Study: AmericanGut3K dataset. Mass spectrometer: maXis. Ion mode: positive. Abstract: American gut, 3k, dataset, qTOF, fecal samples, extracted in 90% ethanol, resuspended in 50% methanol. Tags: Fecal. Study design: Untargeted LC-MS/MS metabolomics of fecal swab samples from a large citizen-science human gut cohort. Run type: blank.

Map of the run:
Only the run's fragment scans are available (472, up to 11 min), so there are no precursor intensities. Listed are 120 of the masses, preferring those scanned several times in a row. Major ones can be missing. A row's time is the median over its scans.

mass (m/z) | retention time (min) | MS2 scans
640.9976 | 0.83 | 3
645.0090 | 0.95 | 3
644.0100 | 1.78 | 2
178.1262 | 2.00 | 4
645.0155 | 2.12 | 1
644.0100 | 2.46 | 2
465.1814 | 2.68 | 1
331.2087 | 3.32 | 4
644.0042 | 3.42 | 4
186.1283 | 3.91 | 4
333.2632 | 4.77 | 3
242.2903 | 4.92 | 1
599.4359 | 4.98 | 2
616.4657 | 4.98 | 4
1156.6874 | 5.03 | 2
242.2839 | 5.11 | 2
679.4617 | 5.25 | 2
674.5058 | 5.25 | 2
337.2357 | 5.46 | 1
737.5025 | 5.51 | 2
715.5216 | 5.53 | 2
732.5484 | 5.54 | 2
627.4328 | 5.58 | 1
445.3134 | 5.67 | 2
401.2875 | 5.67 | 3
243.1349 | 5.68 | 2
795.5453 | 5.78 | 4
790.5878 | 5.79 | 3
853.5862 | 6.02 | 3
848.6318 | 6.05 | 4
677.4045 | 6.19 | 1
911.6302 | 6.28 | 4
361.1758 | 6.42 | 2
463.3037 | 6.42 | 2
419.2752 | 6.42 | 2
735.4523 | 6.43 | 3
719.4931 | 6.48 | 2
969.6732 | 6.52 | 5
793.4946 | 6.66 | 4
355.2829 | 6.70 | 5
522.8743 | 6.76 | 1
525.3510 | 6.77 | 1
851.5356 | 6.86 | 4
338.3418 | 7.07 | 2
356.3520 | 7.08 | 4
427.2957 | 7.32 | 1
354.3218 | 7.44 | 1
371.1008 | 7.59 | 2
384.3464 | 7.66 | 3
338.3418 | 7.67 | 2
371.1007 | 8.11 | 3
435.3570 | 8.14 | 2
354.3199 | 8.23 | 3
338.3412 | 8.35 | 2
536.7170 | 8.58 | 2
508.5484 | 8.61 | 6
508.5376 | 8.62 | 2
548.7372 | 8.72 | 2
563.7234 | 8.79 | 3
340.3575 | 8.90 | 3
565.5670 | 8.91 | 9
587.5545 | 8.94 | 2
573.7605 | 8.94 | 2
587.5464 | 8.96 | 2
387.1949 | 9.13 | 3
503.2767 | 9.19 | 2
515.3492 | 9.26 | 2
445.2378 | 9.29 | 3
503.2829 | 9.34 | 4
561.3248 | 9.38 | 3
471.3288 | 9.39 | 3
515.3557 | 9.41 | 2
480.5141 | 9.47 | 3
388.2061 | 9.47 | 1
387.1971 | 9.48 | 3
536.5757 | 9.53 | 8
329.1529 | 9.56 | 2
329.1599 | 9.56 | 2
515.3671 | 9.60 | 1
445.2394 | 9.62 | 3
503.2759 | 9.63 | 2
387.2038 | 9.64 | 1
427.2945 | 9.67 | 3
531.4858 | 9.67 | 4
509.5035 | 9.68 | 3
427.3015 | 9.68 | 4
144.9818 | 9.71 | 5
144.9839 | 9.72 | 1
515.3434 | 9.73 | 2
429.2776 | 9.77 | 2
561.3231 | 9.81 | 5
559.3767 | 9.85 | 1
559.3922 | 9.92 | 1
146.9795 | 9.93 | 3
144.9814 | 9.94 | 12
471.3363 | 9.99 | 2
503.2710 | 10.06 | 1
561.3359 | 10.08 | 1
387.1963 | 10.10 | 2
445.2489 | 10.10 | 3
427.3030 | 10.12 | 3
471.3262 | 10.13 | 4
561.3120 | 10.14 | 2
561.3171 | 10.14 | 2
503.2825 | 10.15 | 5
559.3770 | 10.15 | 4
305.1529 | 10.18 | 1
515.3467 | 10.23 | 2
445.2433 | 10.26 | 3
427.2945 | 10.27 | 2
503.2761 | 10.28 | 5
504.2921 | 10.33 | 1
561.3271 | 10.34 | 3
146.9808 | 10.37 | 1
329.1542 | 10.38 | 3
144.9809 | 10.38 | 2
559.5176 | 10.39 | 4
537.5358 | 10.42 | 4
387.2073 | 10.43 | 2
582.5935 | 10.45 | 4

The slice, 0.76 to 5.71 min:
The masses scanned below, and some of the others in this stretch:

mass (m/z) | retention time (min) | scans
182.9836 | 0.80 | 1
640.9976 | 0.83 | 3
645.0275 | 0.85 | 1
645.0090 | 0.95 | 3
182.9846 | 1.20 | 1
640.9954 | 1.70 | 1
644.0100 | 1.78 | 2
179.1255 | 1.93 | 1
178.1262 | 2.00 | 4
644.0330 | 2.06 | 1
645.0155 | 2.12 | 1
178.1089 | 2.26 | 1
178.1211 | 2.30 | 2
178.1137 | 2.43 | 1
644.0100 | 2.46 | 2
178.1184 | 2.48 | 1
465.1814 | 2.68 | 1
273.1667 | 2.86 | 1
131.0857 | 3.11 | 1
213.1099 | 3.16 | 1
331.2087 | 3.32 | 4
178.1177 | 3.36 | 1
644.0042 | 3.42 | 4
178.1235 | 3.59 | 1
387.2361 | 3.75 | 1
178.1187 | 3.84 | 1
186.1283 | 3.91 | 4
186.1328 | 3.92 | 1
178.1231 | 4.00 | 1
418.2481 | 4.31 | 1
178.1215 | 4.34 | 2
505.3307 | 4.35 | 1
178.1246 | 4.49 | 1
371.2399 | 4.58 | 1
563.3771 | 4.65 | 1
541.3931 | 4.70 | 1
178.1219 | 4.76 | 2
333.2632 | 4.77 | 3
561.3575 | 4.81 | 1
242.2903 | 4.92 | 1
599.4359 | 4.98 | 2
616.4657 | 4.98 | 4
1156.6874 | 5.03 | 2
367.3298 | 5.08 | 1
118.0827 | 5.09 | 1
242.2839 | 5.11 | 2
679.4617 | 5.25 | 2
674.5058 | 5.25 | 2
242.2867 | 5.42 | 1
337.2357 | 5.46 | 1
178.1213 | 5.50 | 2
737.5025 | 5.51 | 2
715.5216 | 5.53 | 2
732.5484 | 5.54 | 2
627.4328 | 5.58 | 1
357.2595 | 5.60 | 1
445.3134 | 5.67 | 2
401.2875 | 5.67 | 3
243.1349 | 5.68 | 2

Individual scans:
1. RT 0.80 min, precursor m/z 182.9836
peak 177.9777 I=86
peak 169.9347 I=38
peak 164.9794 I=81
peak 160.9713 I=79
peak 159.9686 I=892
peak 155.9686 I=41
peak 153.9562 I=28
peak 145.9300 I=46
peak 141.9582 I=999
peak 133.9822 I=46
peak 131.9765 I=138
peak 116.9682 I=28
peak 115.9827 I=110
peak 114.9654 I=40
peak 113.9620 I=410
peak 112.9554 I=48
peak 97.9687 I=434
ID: Reads as inorganic or metal-containing ion. (p = 0.80)

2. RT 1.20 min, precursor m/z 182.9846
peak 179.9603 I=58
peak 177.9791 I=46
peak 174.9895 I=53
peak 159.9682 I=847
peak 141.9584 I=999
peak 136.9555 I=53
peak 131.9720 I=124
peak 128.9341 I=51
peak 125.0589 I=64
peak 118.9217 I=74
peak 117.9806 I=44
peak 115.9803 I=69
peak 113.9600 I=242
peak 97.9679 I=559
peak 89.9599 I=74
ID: Reads as inorganic or metal-containing ion. (p = 0.80)

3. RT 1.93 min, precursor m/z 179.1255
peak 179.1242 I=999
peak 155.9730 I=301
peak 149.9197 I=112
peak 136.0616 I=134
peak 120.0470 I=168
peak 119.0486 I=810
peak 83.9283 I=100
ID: Ion formula probably C11H16NO+. The selected precursor is its M+1 isotope peak.

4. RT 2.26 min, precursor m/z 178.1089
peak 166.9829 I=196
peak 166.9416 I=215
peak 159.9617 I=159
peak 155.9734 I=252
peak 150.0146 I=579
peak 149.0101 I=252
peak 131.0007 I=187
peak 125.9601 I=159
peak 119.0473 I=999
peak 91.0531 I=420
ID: Likely formula C8H11N5 ([M+H]+, ion C8H12N5+).

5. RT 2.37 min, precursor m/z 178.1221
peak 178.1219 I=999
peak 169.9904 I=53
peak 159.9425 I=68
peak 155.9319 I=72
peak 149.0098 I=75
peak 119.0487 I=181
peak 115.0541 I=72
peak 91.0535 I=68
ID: Composition C11H16NO+; not identified further. (p = 0.98).
Assigned peaks:
- 91.0535: C7H7+ (C4H9NO lost)
- 115.0541: C9H7+
- 119.0487: C8H7O+ (C3H9N lost)
- 178.1219: C11H16NO+ precursor

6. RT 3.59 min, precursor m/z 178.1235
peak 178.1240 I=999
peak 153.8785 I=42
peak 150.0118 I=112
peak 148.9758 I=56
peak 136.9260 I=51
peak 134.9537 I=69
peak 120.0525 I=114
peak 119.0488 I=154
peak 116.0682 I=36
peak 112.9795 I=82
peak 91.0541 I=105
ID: Losses from the precursor: C3H9N to 119.0488. Low-mass fragments fit 91.0541 C7H7+.

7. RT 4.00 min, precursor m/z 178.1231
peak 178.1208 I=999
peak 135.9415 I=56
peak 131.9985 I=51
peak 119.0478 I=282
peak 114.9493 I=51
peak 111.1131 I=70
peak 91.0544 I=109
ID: Composition C11H16NO+; not identified further. (p = 0.98).
Assigned peaks:
- 91.0544: C7H7+ (C4H9NO lost)
- 119.0478: C8H7O+ (C3H9N lost)
- 178.1208: C11H16NO+ precursor

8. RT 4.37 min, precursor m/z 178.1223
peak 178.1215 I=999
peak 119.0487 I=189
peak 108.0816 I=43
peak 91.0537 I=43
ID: Likely formula C11H15NO ([M+H]+, ion C11H16NO+). (p = 0.96).
Assigned peaks:
- 91.0537: C7H7+ (C4H9NO lost)
- 108.0816: C7H10N+ (C4H6O lost)
- 119.0487: C8H7O+ (C3H9N lost)
- 178.1215: C11H16NO+ precursor

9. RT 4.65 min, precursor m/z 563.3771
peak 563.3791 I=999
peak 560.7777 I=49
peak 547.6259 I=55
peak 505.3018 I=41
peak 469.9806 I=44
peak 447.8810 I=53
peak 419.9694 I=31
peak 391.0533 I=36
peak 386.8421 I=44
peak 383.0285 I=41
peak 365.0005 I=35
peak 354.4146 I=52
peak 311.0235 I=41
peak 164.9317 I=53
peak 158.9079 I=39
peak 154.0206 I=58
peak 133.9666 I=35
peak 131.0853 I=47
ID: Ion formula probably C27H56NaO10+. Another ion of the same compound would help confirm this.

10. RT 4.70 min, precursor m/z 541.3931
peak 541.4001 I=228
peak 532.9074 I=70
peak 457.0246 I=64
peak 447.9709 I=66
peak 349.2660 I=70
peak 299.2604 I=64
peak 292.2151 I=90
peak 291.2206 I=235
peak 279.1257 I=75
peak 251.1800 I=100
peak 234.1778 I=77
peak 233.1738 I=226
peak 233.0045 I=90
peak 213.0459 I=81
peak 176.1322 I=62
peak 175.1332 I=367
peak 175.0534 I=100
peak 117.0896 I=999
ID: Ion formula probably C27H57O10+. This scan alone may not settle the call.

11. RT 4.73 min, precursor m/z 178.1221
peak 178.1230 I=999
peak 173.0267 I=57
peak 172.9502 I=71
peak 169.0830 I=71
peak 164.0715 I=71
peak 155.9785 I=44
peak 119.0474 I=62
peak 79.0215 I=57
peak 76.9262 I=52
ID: Composition C11H16NO+; not identified further. This scan alone may not settle the call.

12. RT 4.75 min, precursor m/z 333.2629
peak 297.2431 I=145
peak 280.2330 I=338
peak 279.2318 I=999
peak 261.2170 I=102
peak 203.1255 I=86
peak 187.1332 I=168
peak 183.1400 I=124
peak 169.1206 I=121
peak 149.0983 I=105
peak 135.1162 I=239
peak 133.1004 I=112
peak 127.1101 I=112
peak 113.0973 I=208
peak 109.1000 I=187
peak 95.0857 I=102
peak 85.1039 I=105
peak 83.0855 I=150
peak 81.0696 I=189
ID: Likely formula C18H36O5 ([M+H]+, ion C18H37O5+). (p = 0.95). Likely class: Fatty Acyls.
Assigned peaks:
- 81.0696: C6H9+
- 83.0855: C6H11+
- 95.0857: C7H11+
- 109.1000: C8H13+
- 133.1004: C10H13+
- 135.1162: C10H15+
- 187.1332: C10H19O3+ (C8H18O2 lost)
- 279.2318: C18H31O2+ (3 H2O lost)
- 297.2431: C18H33O3+ (2 H2O lost)
Candidates for C18H36O5 [M+H]+, with the chance of each:
- 10,11,12-trihydroxyoctadecanoic acid, CCCCCCC(O)C(O)C(O)CCCCCCCCC(=O)O, p=0.09
- 9,11,12-trihydroxyoctadecanoic acid, CCCCCCC(O)C(O)CC(O)CCCCCCCC(=O)O, p=0.04
- 9,10,12-trihydroxyoctadecanoic acid, CCCCCCC(O)CC(O)C(O)CCCCCCCC(=O)O, p=0.04
- Isophloionolic acid, O=C(O)CCCCCCCC(O)C(O)CCCCCCCCO, p=0.03
- other, p=0.80

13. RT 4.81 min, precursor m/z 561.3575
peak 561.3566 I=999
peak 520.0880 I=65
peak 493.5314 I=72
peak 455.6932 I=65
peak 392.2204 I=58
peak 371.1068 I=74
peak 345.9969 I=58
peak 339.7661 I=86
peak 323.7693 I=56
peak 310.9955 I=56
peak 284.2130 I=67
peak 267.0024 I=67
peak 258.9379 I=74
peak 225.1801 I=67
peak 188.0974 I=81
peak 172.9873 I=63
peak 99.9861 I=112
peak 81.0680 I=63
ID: Ion formula probably C27H54NaO10+. Another ion of the same compound would help confirm this.

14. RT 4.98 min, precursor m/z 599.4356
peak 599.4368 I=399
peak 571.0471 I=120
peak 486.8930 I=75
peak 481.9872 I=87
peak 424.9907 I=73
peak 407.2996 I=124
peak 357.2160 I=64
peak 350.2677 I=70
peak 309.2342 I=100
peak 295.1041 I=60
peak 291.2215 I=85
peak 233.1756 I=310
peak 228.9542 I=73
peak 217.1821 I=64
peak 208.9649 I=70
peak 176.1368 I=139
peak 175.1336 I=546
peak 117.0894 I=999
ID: Composition C30H63O11+; not identified further.

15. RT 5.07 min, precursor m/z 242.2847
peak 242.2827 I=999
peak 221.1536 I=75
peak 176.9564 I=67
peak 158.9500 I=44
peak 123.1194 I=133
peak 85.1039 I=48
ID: Ion formula probably C16H36N+.

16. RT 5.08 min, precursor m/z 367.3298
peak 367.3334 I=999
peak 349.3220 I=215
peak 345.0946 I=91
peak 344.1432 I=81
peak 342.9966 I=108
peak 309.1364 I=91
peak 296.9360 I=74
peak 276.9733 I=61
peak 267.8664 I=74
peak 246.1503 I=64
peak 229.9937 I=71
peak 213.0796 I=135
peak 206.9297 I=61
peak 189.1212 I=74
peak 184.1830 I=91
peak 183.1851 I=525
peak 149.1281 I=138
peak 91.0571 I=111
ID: Ion formula probably C22H43N2O2+. This scan alone may not settle the call.

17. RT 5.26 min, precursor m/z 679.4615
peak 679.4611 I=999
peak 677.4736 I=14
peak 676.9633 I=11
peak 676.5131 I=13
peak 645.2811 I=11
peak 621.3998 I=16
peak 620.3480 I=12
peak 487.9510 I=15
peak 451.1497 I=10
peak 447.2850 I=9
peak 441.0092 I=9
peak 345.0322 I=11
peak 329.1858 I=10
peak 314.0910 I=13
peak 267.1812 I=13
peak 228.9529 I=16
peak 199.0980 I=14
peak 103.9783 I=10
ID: Ion formula probably C33H68NaO12+. Another ion of the same compound would help confirm this.

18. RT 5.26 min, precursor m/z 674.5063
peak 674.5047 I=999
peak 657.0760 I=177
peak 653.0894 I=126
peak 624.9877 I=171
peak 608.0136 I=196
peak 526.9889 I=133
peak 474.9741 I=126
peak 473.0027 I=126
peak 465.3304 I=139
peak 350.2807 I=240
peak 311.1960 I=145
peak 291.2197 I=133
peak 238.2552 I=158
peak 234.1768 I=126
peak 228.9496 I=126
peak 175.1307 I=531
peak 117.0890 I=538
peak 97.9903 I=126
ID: Composition C33H72NO12+; not identified further. This scan alone may not settle the call. Much of the strong signal is not assigned to this ion.

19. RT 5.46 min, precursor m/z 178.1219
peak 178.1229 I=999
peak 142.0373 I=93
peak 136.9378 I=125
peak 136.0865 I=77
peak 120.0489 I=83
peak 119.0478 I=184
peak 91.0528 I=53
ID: Composition C11H16NO+; not identified further. This scan alone may not settle the call.

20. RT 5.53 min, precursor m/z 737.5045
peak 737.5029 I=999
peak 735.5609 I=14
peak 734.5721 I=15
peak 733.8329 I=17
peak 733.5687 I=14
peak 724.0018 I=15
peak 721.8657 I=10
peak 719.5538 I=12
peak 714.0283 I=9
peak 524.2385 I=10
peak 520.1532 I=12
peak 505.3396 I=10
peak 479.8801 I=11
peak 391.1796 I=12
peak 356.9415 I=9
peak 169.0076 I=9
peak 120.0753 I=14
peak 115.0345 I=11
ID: Composition C36H74NaO13+; not identified further. Another ion of the same compound would help confirm this.

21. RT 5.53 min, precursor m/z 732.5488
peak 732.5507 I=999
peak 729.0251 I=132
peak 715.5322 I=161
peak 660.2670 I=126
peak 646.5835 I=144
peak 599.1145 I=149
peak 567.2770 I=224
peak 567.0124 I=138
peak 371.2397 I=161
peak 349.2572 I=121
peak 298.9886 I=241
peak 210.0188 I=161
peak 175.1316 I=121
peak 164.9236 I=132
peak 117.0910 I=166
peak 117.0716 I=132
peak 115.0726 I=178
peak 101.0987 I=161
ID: Ion formula probably C36H78NO13+. This scan alone may not settle the call.

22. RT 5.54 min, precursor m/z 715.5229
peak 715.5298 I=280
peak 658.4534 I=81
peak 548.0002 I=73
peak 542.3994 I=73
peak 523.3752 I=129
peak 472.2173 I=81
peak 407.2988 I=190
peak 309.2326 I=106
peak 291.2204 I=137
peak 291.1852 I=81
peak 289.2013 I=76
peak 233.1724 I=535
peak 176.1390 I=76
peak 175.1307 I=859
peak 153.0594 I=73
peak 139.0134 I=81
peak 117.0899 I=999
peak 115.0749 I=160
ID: Composition C36H75O13+; not identified further. This scan alone may not settle the call.

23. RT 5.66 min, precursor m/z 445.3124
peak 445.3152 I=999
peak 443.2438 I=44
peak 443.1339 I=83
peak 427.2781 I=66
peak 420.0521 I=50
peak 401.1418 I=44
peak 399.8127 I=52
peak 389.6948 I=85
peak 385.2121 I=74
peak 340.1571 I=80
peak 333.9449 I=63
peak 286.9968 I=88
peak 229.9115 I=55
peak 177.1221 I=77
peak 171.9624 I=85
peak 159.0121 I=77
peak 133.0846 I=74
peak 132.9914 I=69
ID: Ion formula probably C22H46NaO7+. Another ion of the same compound would help confirm this.

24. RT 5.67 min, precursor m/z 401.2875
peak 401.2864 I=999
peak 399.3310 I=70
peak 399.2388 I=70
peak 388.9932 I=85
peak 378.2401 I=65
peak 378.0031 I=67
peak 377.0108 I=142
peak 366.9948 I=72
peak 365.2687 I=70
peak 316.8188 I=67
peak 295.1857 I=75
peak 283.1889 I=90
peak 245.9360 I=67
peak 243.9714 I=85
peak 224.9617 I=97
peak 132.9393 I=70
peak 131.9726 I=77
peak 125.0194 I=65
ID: Composition C20H42NaO6+; not identified further. Another ion of the same compound would help confirm this.

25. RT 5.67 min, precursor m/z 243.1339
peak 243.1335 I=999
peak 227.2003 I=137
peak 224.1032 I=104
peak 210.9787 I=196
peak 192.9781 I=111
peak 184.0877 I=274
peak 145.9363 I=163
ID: Ion formula probably C14H20NaO2+. This scan alone may not settle the call.

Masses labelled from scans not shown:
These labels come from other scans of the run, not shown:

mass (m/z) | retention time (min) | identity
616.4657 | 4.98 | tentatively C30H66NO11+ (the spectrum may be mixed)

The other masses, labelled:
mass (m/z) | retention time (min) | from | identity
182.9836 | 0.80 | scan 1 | probably an inorganic or metal-containing ion
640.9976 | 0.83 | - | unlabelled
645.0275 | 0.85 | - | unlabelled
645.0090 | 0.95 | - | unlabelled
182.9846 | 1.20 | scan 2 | probably an inorganic or metal-containing ion
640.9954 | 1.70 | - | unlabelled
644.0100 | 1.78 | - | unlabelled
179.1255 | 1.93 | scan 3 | perhaps an isotope peak of C11H16NO+
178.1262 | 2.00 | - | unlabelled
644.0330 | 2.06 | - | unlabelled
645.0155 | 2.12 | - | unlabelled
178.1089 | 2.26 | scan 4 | probably C8H11N5 [M+H]+
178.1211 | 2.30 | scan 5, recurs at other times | C11H16NO+ (perhaps background, or a peak's tail)
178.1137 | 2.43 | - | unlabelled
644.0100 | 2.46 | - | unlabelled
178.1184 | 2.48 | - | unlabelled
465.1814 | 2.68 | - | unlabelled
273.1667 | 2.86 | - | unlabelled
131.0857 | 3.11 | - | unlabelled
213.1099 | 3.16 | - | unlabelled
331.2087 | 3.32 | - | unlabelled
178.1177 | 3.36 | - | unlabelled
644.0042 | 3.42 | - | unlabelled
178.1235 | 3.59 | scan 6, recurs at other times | unlabelled (perhaps background, or a peak's tail)
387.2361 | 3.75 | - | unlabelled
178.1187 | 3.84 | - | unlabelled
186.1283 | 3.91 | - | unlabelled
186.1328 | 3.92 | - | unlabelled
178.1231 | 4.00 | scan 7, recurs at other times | C11H16NO+ (perhaps background, or a peak's tail)
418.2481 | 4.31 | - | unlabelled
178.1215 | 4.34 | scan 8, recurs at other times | probably C11H15NO [M+H]+ (perhaps background, or a peak's tail)
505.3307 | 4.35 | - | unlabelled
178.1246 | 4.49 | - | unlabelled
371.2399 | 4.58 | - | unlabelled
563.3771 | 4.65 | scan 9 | tentatively C27H56NaO10+
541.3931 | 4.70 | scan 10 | tentatively C27H57O10+
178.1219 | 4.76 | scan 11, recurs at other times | probably C11H16NO+ (perhaps background, or a peak's tail)
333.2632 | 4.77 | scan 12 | probably C18H36O5 [M+H]+
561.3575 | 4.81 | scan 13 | tentatively C27H54NaO10+
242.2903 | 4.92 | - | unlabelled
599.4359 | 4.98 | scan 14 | probably C30H63O11+
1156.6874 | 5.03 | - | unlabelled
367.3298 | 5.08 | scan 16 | tentatively C22H43N2O2+
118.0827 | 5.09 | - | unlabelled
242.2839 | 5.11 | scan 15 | tentatively C16H36N+
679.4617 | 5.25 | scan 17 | tentatively C33H68NaO12+
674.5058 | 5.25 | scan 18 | probably C33H72NO12+ (the spectrum may be mixed)
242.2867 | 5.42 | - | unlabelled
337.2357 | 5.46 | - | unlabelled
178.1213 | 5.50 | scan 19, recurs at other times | probably C11H16NO+ (perhaps background, or a peak's tail)
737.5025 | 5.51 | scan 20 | probably C36H74NaO13+
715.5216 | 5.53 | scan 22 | probably C36H75O13+
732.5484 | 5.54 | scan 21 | tentatively C36H78NO13+
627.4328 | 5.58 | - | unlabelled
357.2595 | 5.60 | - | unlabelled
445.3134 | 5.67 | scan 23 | tentatively C22H46NaO7+
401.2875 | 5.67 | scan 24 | probably C20H42NaO6+
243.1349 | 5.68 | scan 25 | tentatively C14H20NaO2+